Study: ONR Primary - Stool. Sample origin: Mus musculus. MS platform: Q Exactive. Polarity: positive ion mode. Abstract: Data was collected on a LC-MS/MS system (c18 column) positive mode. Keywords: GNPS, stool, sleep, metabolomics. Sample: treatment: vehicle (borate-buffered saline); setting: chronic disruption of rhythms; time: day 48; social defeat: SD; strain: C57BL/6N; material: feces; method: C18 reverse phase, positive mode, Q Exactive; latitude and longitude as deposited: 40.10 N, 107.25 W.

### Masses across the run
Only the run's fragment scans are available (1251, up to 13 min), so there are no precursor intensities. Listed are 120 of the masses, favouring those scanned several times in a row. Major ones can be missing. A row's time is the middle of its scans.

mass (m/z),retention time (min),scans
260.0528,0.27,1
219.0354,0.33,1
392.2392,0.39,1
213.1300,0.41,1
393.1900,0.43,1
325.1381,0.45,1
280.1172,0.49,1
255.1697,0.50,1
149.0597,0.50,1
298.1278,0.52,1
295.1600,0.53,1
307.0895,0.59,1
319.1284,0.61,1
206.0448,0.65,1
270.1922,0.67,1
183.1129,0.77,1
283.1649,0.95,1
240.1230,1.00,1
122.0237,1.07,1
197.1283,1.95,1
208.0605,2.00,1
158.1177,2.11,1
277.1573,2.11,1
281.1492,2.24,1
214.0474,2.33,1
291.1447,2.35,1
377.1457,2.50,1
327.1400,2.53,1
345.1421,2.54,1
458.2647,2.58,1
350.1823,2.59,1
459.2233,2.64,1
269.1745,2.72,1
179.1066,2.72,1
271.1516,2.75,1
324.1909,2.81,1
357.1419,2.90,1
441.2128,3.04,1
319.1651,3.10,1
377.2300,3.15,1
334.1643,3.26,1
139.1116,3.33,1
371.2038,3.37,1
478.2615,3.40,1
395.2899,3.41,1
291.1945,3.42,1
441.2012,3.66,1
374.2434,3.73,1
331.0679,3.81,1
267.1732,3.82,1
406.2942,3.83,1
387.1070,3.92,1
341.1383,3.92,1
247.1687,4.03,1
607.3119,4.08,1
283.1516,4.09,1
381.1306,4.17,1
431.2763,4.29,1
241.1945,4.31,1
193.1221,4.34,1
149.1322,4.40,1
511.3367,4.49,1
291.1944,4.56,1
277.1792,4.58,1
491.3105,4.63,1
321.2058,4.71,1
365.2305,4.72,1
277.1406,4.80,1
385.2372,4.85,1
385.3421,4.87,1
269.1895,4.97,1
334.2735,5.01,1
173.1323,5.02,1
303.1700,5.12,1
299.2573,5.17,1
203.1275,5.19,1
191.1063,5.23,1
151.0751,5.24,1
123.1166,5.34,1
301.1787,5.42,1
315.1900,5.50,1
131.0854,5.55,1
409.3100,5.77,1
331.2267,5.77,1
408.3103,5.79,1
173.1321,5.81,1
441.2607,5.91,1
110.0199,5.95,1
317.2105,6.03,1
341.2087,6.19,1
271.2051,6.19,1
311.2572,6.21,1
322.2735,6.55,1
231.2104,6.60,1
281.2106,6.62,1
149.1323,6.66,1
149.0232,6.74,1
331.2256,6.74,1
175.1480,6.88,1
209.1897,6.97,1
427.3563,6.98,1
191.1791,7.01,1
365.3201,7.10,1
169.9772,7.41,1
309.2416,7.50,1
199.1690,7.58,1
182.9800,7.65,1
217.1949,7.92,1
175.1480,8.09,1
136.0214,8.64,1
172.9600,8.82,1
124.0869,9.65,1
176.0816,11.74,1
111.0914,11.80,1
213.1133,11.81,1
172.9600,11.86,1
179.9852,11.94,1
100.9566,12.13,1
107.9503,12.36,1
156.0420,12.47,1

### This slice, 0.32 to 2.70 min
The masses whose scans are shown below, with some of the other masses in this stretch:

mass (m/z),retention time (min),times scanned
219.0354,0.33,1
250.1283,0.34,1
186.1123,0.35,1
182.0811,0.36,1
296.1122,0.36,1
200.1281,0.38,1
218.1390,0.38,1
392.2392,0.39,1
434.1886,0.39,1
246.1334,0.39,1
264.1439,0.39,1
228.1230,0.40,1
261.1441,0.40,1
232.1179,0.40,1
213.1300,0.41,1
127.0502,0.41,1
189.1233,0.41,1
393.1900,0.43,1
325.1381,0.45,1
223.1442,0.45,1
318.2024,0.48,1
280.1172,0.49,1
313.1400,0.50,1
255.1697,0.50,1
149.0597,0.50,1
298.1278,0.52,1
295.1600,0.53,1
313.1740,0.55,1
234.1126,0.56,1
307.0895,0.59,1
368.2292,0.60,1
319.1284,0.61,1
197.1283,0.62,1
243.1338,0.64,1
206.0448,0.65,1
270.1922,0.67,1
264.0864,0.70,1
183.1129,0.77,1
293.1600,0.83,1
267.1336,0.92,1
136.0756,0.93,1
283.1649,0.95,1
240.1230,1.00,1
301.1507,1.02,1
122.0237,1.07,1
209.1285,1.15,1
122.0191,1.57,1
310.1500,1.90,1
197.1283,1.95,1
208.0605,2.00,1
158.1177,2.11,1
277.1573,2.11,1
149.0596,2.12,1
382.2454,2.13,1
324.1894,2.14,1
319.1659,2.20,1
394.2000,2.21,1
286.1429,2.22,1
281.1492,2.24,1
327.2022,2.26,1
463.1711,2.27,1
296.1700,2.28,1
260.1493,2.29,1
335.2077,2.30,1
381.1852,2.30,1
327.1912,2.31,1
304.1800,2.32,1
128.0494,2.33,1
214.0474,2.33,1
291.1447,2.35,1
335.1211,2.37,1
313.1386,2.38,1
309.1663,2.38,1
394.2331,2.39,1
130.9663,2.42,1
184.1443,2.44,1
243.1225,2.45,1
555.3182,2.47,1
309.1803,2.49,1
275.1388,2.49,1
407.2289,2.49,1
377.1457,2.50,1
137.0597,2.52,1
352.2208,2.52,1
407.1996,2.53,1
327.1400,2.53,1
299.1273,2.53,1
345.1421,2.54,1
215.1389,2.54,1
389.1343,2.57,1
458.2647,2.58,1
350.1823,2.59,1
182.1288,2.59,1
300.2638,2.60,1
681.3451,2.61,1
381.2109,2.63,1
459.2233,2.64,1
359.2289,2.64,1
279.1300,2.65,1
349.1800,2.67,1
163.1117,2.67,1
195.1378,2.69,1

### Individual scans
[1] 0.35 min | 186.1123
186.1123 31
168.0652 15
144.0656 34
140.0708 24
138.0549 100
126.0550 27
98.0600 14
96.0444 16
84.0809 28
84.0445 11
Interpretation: Ion formula C9H16NO3+; adduct and structure open. Confidence 0.99.
Fragment ions:
186.1123 = precursor
144.0656 = C6H10NO3+ loss of C3H6
140.0708 = C7H10NO2+ loss of C2H6O
138.0549 = C7H8NO2+
126.0550 = C6H8NO2+ loss of C3H8O
98.0600 = C5H8NO+ loss of C4H8O2
96.0444 = C5H6NO+ loss of C4H10O2
84.0809 = C5H10N+
84.0445 = C4H6NO+

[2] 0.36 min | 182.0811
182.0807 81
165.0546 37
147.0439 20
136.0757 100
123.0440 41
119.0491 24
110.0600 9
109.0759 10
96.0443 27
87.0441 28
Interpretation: [M+H]+ of C9H11NO3. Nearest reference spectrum Tyrosine, NC(Cc1ccc(O)cc1)C(=O)O; the fit is partial, so an isomer is as likely.
Fragment ions:
182.0807 = precursor
165.0546 = C9H9O3+ loss of NH3
147.0439 = C9H7O2+ loss of H2O + NH3
136.0757 = C8H10NO+ loss of CH2O2
123.0440 = C7H7O2+ loss of C2H5NO
119.0491 = C8H7O+ loss of CH5NO2

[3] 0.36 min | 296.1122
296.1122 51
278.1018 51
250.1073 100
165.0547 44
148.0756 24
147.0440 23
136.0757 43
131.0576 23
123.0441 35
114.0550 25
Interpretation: Ion formula C14H18NO6+; adduct and structure open. Confidence 0.99.
Fragment ions:
296.1122 = precursor
278.1018 = C14H16NO5+ loss of H2O
250.1073 = C13H16NO4+ loss of CH2O2
165.0547 = C9H9O3+
148.0756 = C9H10NO+
147.0440 = C9H7O2+
136.0757 = C8H10NO+
123.0441 = C7H7O2+
114.0550 = C5H8NO2+

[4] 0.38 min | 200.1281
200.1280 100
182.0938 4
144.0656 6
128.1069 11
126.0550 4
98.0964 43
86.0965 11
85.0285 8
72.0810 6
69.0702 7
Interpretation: Ion formula C10H18NO3+; adduct and structure open. Confidence 1.00.
Fragment ions:
200.1280 = precursor
182.0938 = C10H14O3+•
144.0656 = C6H10NO3+ loss of C4H8
128.1069 = C7H14NO+ loss of C3H4O2
126.0550 = C6H8NO2+ loss of C4H10O
98.0964 = C6H12N+
86.0965 = C5H12N+
85.0285 = C4H5O2+
72.0810 = C4H10N+
69.0702 = C5H9+

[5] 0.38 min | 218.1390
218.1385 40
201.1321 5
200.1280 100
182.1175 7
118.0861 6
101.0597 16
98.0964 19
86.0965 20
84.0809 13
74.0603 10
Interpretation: Ion formula C10H20NO4+; adduct and structure open. Confidence 1.00.
Fragment ions:
218.1385 = precursor
200.1280 = C10H18NO3+ loss of H2O
182.1175 = C10H16NO2+ loss of 2 H2O
118.0861 = C5H12NO2+
101.0597 = C5H9O2+
98.0964 = C6H12N+
86.0965 = C5H12N+
84.0809 = C5H10N+
74.0603 = C3H8NO+

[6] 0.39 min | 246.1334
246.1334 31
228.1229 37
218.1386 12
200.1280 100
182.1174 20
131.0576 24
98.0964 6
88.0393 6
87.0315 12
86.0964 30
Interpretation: Ion formula C11H20NO5+; adduct and structure open. Confidence 1.00.
Fragment ions:
246.1334 = precursor
228.1229 = C11H18NO4+ loss of H2O
218.1386 = C10H20NO4+ loss of CO
200.1280 = C10H18NO3+ loss of CH2O2
182.1174 = C10H16NO2+ loss of CH2O2 + H2O
98.0964 = C6H12N+
88.0393 = C3H6NO2+
86.0964 = C5H12N+

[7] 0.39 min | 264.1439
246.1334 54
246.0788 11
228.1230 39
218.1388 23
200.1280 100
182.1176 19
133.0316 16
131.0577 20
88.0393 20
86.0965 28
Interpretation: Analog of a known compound (CC(C)(C)C(N)C(=O)OCC(=O)C(O)C(O)C(O)CO); mass difference -30.0106, -CH2O. Formula C11H21NO6, [M+H]+. Treat the relationship as a lead only.
Fragment ions:
246.1334 = C11H20NO5+ loss of H2O
228.1230 = C11H18NO4+ loss of 2 H2O
218.1388 = C10H20NO4+ loss of CH2O2
200.1280 = C10H18NO3+ loss of CH2O2 + H2O
182.1176 = C10H16NO2+
86.0965 = C5H12N+

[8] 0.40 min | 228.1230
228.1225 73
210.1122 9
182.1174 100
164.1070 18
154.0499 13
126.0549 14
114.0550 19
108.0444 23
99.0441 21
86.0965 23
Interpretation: Comes out with scan 7, and the two masses fit one molecule, C11H21NO6, as [M+H]+ there and [M+H-2H2O]+ here. That would make the ion C11H18NO4+.
Fragment ions:
228.1225 = precursor
210.1122 = C11H16NO3+ loss of H2O
182.1174 = C10H16NO2+ loss of CH2O2
164.1070 = C10H14NO+ loss of CH2O2 + H2O
154.0499 = C7H8NO3+ loss of C4H10O
126.0549 = C6H8NO2+
114.0550 = C5H8NO2+
108.0444 = C6H6NO+
99.0441 = C5H7O2+
86.0965 = C5H12N+

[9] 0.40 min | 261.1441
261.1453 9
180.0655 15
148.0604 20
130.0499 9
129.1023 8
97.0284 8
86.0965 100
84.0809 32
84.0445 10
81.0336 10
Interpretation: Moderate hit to Leu-Glu, CC(C)CC(N)C(=O)NC(CCC(=O)O)C(=O)O; C11H20N2O5 as [M+H]+. The formula is firmer than the structure.
Fragment ions:
261.1453 = precursor
148.0604 = C5H10NO4+
130.0499 = C5H8NO3+
129.1023 = C6H13N2O+
86.0965 = C5H12N+
84.0809 = C5H10N+
84.0445 = C4H6NO+

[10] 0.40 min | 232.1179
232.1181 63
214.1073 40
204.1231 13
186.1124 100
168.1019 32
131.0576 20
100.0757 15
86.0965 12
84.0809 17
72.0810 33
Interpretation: Ion formula C10H18NO5+; adduct and structure open. Confidence 0.99. Likely class: Carboxylic acids and derivatives.
Fragment ions:
232.1181 = precursor
214.1073 = C10H16NO4+ loss of H2O
204.1231 = C9H18NO4+ loss of CO
186.1124 = C9H16NO3+ loss of CH2O2
168.1019 = C9H14NO2+ loss of CH2O2 + H2O
100.0757 = C5H10NO+
86.0965 = C5H12N+
84.0809 = C5H10N+
72.0810 = C4H10N+

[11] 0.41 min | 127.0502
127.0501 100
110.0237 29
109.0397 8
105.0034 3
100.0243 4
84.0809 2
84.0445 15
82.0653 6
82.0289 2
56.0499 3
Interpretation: Level 3: C5H6N2O2 | [M+H]+ | Thymine or isomer | Cc1cnc(O)nc1O.
Fragment ions:
127.0501 = precursor
110.0237 = C5H4NO2+ loss of NH3
109.0397 = C5H5N2O+ loss of H2O
84.0445 = C4H6NO+ loss of HNCO
82.0289 = C4H4NO+ loss of CH3NO
56.0499 = C3H6N+ loss of C2HNO2

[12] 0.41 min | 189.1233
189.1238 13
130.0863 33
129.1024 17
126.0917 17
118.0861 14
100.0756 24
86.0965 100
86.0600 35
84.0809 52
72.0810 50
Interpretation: Ion formula C8H17N2O3+; adduct and structure open. May be an in-source fragment. Confidence 1.00.
Fragment ions:
189.1238 = precursor
130.0863 = C6H12NO2+ loss of C2H5NO
129.1024 = C6H13N2O+ loss of C2H4O2
126.0917 = C7H12NO+ loss of CH5NO2
118.0861 = C5H12NO2+ loss of C3H5NO
100.0756 = C5H10NO+ loss of C3H7NO2
86.0965 = C5H12N+
86.0600 = C4H8NO+
84.0809 = C5H10N+
72.0810 = C4H10N+

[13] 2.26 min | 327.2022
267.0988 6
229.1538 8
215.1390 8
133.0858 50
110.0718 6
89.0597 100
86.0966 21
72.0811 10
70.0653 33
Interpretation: Tentative formulas, best first: C15H27N4O4+ 0.72. If right, neutral C15H26N4O4, [M+H]+. Under C15H27N4O4+: fragments: 229.1538 C11H21N2O3+, 215.1390 C10H19N2O3+, 110.0718 C5H8N3+, 86.0966 C5H12N+, 72.0811 C4H10N+, 70.0653 C4H8N+. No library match.

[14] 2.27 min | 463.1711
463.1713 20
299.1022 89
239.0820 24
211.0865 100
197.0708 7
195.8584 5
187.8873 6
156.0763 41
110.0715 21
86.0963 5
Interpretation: Small ions: 156.0763 C6H10N3O2+, 86.0963 C5H12N+. No formula scored well. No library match.

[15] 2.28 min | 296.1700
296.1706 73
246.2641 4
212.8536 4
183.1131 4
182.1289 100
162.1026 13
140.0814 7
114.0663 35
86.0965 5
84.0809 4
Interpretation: Small ions: 162.1026 C9H12N3+, 140.0814 C6H10N3O+, 114.0663 C4H8N3O+, 86.0965 C5H12N+. No formula scored well. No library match.

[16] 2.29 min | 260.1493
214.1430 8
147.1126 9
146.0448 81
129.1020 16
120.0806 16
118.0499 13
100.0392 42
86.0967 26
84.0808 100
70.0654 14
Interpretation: Tentative composition C12H22NO5+. Confidence 0.74.
Fragment ions:
214.1430 = C11H20NO3+ loss of CH2O2
146.0448 = C5H8NO4+
120.0806 = C8H10N+
118.0499 = C4H8NO3+
100.0392 = C4H6NO2+
86.0967 = C5H12N+
84.0808 = C5H10N+
70.0654 = C4H8N+

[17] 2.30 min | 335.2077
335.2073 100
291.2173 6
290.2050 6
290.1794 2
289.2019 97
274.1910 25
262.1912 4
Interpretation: Precursor loses CH2O2 to 289.2019. Tentative formulas, best first: C17H27N4O3+ 0.89. If right, neutral C17H26N4O3, [M+H]+. Under C17H27N4O3+: assigned product ions: 291.2173 C16H27N4O+, 289.2019 C16H25N4O+, 274.1910 C16H24N3O+, 262.1912 C15H24N3O+. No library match.

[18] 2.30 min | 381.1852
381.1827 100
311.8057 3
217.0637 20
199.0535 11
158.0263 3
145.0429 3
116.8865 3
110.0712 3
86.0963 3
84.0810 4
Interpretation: Small ions: 110.0712 C5H8N3+, 86.0963 C5H12N+, 84.0810 C5H10N+. Commonly read as 86.0963 (leucine or isoleucine immonium), 84.0810 (lysine or pipecolate immonium), though other structures fit. No formula scored well. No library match.

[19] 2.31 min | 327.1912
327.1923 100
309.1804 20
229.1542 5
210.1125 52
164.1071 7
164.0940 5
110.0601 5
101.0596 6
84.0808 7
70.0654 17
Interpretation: Precursor loses H2O to 309.1804. Tentative formulas, best first: C16H27N2O5+ 0.94. If right, neutral C16H26N2O5, [M+H]+. Under C16H27N2O5+: assigned ions: 309.1804 C16H25N2O4+, 229.1542 C11H21N2O3+, 210.1125 C11H16NO3+, 164.1071 C10H14NO+, 110.0601 C6H8NO+, 101.0596 C5H9O2+, 84.0808 C5H10N+, 70.0654 C4H8N+. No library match.

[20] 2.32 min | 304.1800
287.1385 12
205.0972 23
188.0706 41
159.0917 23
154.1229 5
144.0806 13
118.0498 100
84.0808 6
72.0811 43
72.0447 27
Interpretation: Small ions: 159.0917 C10H11N2+, 144.0806 C10H10N+, 84.0808 C5H10N+, 72.0811 C4H10N+, 72.0447 C3H6NO+. Commonly read as 159.0917 (tryptophan immonium), though other structures fit. No formula scored well. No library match.

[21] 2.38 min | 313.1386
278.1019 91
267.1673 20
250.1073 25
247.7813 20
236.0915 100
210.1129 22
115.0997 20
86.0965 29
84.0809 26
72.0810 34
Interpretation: Tentative composition C14H21N2O6+. This scan alone may not settle the call. Confidence 0.74.
Fragment ions:
278.1019 = C14H16NO5+ loss of H2O + NH3
250.1073 = C13H16NO4+ loss of CH5NO2
236.0915 = C12H14NO4+ loss of C2H7NO2
210.1129 = C11H16NO3+
86.0965 = C5H12N+
84.0809 = C5H10N+
72.0810 = C4H10N+

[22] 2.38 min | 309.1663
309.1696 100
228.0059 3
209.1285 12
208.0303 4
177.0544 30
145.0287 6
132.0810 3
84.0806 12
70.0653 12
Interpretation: Small ions: 84.0806 C5H10N+, 70.0653 C4H8N+. Commonly read as 84.0806 (lysine or pipecolate immonium), 70.0653 (proline immonium), though other structures fit. No formula scored well. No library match.

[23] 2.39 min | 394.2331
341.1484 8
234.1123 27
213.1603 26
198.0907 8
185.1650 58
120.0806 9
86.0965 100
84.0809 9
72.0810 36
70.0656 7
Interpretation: [M+H]+ of C20H31N3O5; a weak lead is Leu-Val-Tyr, CC(C)CC(N)C(=O)NC(C(=O)NC(Cc1ccc(O)cc1)C(=O)O)C(C)C or something close to it. Confidence 0.52.
Structure candidates for C20H31N3O5 [M+H]+, most likely first:
0.41 Leu-Val-Tyr, CC(C)CC(N)C(=O)NC(C(=O)NC(Cc1ccc(O)cc1)C(=O)O)C(C)C
0.12 Ile-Val-Tyr, CCC(C)C(N)C(=O)NC(C(=O)NC(Cc1ccc(O)cc1)C(=O)O)C(C)C
0.47 none of these
Fragment ions:
234.1123 = C13H16NO3+
213.1603 = C11H21N2O2+
198.0907 = C13H12NO+
185.1650 = C10H21N2O+
120.0806 = C8H10N+
86.0965 = C5H12N+
84.0809 = C5H10N+
72.0810 = C4H10N+
70.0656 = C4H8N+

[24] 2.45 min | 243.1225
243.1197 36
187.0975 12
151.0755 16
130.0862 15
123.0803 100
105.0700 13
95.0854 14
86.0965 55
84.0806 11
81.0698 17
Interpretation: Precursor loses C6H10O5 to 81.0698. Small ions: 123.0803 C8H11O+, 105.0700 C8H9+, 95.0854 C7H11+, 86.0965 C5H12N+, 84.0806 C5H10N+, 81.0698 C6H9+. Commonly read as 86.0965 (leucine or isoleucine immonium), though other structures fit. No formula scored well. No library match.

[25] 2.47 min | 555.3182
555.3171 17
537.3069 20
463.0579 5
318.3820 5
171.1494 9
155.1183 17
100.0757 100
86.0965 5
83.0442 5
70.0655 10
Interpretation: Likely formula C30H42N4O6 ([M+H]+, ion C30H43N4O6+). This scan alone may not settle the call. Confidence 0.75.
Fragment ions:
555.3171 = precursor
537.3069 = C30H41N4O5+ loss of H2O
171.1494 = C9H19N2O+
155.1183 = C8H15N2O+
100.0757 = C5H10NO+
86.0965 = C5H12N+
70.0655 = C4H8N+

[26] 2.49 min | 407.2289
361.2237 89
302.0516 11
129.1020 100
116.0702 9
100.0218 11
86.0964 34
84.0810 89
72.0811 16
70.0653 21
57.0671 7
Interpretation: Precursor loses CH2O2 to 361.2237. Tentative formulas, best first: C20H31N4O5+ 0.57. If right, neutral C20H30N4O5, [M+H]+. Under C20H31N4O5+: assigned product ions: 361.2237 C19H29N4O3+, 129.1020 C6H13N2O+, 116.0702 C5H10NO2+, 86.0964 C5H12N+, 84.0810 C5H10N+, 72.0811 C4H10N+, 70.0653 C4H8N+. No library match.

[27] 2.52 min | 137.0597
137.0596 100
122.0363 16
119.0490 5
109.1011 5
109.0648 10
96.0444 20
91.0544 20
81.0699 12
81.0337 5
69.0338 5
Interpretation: Ion formula C8H9O2+; adduct and structure open. Confidence 1.00.
Fragment ions:
137.0596 = precursor
122.0363 = C7H6O2+•
119.0490 = C8H7O+ loss of H2O
109.0648 = C7H9O+ loss of CO
91.0544 = C7H7+ loss of CH2O2
81.0699 = C6H9+ loss of C2O2
81.0337 = C5H5O+ loss of C3H4O
69.0338 = C4H5O+ loss of C4H4O

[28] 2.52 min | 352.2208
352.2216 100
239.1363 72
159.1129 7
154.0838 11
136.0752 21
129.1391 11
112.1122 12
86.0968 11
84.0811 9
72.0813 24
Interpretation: Tentative composition C16H31N3NaO4+. Confidence 0.59.
Fragment ions:
352.2216 = precursor
239.1363 = C10H20N2NaO3+
159.1129 = C7H15N2O2+
154.0838 = C6H13NNaO2+
136.0752 = C8H10NO+
129.1391 = C7H17N2+
112.1122 = C7H14N+
86.0968 = C5H12N+
84.0811 = C5H10N+
72.0813 = C4H10N+

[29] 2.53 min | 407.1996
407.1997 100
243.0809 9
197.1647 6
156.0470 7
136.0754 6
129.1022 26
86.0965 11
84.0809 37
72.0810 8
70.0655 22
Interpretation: Tentative formulas, best first: C21H31N2O4S+ 0.64. If right, neutral C21H30N2O4S, [M+H]+. Under C21H31N2O4S+: fragment formulas: 243.0809 C10H15N2O3S+, 197.1647 C11H21N2O+, 156.0470 C7H10NOS+, 136.0754 C8H10NO+, 129.1022 C6H13N2O+, 86.0965 C5H12N+, 84.0809 C5H10N+, 72.0810 C4H10N+, 70.0655 C4H8N+. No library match.

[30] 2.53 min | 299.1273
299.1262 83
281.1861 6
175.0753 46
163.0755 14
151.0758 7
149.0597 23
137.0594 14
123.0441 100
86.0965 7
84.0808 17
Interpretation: Small ions: 151.0758 C9H11O2+, 123.0441 C7H7O2+, 86.0965 C5H12N+, 84.0808 C5H10N+. Commonly read as 84.0808 (lysine or pipecolate immonium), though other structures fit. No formula scored well. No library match.

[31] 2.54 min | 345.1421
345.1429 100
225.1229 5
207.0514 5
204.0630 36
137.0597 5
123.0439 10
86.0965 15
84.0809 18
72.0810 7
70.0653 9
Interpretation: Tentative composition C16H22N2NaO5+. This scan alone may not settle the call. Confidence 0.70.
Fragment ions:
345.1429 = precursor
225.1229 = C11H17N2O3+
204.0630 = C9H11NNaO3+
137.0597 = C8H9O2+
123.0439 = C7H7O2+
86.0965 = C5H12N+
84.0809 = C5H10N+
72.0810 = C4H10N+
70.0653 = C4H8N+

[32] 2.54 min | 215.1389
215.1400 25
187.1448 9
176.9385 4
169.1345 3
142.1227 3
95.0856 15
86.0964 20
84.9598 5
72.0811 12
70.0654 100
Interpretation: Likely formula C10H18N2O3 ([M+H]+, ion C10H19N2O3+). This scan alone may not settle the call. Confidence 0.88.
Structure candidates for C10H18N2O3 [M+H]+, most likely first:
0.10 H-Pro-Val-OH, CC(C)C(NC(=O)C1CCCN1)C(=O)O
0.90 none of these
Fragment ions:
215.1400 = precursor
187.1448 = C9H19N2O2+ loss of CO
95.0856 = C7H11+
86.0964 = C5H12N+
72.0811 = C4H10N+
70.0654 = C4H8N+

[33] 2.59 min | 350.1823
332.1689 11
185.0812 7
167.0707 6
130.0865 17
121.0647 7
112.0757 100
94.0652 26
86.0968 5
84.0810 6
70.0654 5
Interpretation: Small ions: 130.0865 C6H12NO2+, 121.0647 C8H9O+, 112.0757 C6H10NO+, 94.0652 C6H8N+, 86.0968 C5H12N+, 84.0810 C5H10N+. No formula scored well. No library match.

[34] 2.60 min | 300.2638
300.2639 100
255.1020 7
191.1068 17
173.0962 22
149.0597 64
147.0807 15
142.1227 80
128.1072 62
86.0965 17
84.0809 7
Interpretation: Ion formula C16H34N3O2+; adduct and structure open. This scan alone may not settle the call. Confidence 0.90.
Fragment ions:
300.2639 = precursor
149.0597 = C9H9O2+
147.0807 = C10H11O+
142.1227 = C8H16NO+
128.1072 = C7H14NO+
86.0965 = C5H12N+
84.0809 = C5H10N+

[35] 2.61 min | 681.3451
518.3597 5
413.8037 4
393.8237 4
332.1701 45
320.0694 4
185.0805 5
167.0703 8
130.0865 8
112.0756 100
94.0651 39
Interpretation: Small ions: 130.0865 C6H12NO2+, 112.0756 C6H10NO+, 94.0651 C6H8N+. No formula scored well. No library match.

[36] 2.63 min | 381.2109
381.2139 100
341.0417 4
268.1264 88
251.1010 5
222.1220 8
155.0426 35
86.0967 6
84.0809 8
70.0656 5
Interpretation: Small ions: 86.0967 C5H12N+, 84.0809 C5H10N+, 70.0656 C4H8N+. No formula scored well. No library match.

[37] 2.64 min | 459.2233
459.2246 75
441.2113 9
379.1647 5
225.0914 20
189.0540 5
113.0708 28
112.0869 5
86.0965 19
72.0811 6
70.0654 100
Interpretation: Tentative formulas, best first: C23H31N4O6+ 0.73. If right, neutral C23H30N4O6, [M+H]+. Under C23H31N4O6+: assigned ions: 441.2113 C23H29N4O5+, 379.1647 C22H23N2O4+, 225.0914 C15H13O2+, 189.0540 C11H9O3+, 113.0708 C5H9N2O+, 112.0869 C5H10N3+, 86.0965 C5H12N+, 72.0811 C4H10N+, 70.0654 C4H8N+. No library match.

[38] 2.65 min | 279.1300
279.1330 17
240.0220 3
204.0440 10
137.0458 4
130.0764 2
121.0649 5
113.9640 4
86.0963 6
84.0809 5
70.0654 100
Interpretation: Small ions: 121.0649 C8H9O+, 86.0963 C5H12N+, 70.0654 C4H8N+. Commonly read as 70.0654 (proline immonium), though other structures fit. Tentative formulas, best first: C9H19N4O6+ 0.30. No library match.

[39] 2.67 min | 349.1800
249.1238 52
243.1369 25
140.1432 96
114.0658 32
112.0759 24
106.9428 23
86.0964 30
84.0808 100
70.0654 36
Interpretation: Small ions: 140.1432 C9H18N+, 114.0658 C4H8N3O+, 112.0759 C6H10NO+, 86.0964 C5H12N+, 84.0808 C5H10N+, 70.0654 C4H8N+. Commonly read as 86.0964 (leucine or isoleucine immonium), 84.0808 (lysine or pipecolate immonium), 70.0654 (proline immonium), though other structures fit. No formula scored well. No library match.

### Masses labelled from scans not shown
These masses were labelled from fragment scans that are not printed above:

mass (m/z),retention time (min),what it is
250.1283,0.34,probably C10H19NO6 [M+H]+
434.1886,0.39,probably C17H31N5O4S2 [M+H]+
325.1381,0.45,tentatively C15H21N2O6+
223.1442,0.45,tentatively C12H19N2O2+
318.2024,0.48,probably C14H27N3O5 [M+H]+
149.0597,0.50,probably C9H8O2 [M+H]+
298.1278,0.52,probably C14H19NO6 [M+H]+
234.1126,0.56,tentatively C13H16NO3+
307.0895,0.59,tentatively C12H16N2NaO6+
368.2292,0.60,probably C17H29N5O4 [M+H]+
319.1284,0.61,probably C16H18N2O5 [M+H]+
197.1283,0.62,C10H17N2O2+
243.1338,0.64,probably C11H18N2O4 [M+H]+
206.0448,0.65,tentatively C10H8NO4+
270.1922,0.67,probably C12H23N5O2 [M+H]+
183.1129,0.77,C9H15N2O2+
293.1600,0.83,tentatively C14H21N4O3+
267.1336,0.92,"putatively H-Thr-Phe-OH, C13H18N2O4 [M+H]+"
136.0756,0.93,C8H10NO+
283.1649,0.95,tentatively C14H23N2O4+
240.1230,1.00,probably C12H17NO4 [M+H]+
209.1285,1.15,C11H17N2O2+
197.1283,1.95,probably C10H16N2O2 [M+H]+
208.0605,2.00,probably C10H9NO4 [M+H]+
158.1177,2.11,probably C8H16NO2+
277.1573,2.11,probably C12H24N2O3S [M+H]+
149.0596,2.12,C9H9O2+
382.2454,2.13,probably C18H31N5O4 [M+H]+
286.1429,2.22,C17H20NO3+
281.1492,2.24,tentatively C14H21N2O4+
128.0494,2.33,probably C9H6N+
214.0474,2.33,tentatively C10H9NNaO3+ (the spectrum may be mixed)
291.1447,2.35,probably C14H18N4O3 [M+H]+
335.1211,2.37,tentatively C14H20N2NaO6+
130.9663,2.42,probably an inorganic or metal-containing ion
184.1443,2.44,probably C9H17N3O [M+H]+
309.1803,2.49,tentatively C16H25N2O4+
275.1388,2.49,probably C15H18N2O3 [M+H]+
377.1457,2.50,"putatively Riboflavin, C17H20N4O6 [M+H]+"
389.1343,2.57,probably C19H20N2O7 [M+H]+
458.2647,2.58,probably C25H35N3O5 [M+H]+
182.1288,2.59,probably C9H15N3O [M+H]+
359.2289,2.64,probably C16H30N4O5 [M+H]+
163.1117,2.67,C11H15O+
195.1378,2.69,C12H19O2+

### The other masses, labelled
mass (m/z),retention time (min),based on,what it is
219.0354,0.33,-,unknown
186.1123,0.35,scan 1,C9H16NO3+
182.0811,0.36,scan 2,"tentatively Tyrosine or an isomer, C9H11NO3 [M+H]+"
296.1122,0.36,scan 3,C14H18NO6+
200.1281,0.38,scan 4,C10H18NO3+
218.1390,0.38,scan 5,C10H20NO4+
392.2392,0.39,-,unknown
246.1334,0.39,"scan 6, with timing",probably [M+H-H2O]+ of the molecule that gives 264.1439 (C11H21NO6)
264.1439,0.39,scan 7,probably C11H21NO6 [M+H]+
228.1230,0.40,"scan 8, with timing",probably [M+H-2H2O]+ of the molecule that gives 264.1439 (C11H21NO6)
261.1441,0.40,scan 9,"tentatively Leu-Glu or an isomer, C11H20N2O5 [M+H]+"
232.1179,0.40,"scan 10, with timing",probably [M+H-H2O]+ of the molecule that gives 250.1283 (C10H19NO6)
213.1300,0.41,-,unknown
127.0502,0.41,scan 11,"tentatively Thymine or an isomer, C5H6N2O2 [M+H]+"
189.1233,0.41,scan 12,C8H17N2O3+
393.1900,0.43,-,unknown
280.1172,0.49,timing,probably [M+H-H2O]+ of the molecule that gives 298.1278 (C14H19NO6)
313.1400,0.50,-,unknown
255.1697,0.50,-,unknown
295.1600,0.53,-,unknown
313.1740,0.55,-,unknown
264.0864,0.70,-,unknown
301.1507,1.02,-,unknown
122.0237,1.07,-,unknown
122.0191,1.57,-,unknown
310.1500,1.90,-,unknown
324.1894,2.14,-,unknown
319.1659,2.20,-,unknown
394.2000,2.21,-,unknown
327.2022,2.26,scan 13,unknown
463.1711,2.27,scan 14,unknown
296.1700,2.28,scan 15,unknown
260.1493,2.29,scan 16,tentatively C12H22NO5+
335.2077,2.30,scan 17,unknown
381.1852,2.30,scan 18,unknown
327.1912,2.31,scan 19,unknown
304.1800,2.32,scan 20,unknown
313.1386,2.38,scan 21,tentatively C14H21N2O6+
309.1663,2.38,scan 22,unknown
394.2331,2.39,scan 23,"tentatively Leu-Val-Tyr or an isomer, C20H31N3O5 [M+H]+"
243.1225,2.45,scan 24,unknown
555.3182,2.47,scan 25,probably C30H42N4O6 [M+H]+
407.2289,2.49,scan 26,unknown
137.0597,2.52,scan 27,C8H9O2+
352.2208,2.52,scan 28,tentatively C16H31N3NaO4+
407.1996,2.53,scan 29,unknown
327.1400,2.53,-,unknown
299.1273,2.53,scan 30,unknown
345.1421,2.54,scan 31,tentatively C16H22N2NaO5+
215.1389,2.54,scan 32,probably C10H18N2O3 [M+H]+
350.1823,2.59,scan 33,unknown
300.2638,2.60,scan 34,probably C16H34N3O2+
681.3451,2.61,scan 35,unknown
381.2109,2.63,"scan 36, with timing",probably [M+Na]+ of the molecule that gives 359.2289 (C16H30N4O5)
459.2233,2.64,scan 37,unknown
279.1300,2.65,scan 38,unknown
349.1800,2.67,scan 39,unknown

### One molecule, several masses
- At 0.34 min, 2 masses probably come from one molecule, C10H19NO6: 250.1283 [M+H]+ and 232.1179 [M+H-H2O]+.
- At 0.39 min, 3 masses probably come from one molecule, C11H21NO6: 264.1439 [M+H]+, 246.1334 [M+H-H2O]+ and 228.1230 [M+H-2H2O]+.
- At 0.52 min, 2 masses probably come from one molecule, C14H19NO6: 298.1278 [M+H]+ and 280.1172 [M+H-H2O]+.
- At 2.64 min, 2 masses probably come from one molecule, C16H30N4O5: 359.2289 [M+H]+ and 381.2109 [M+Na]+.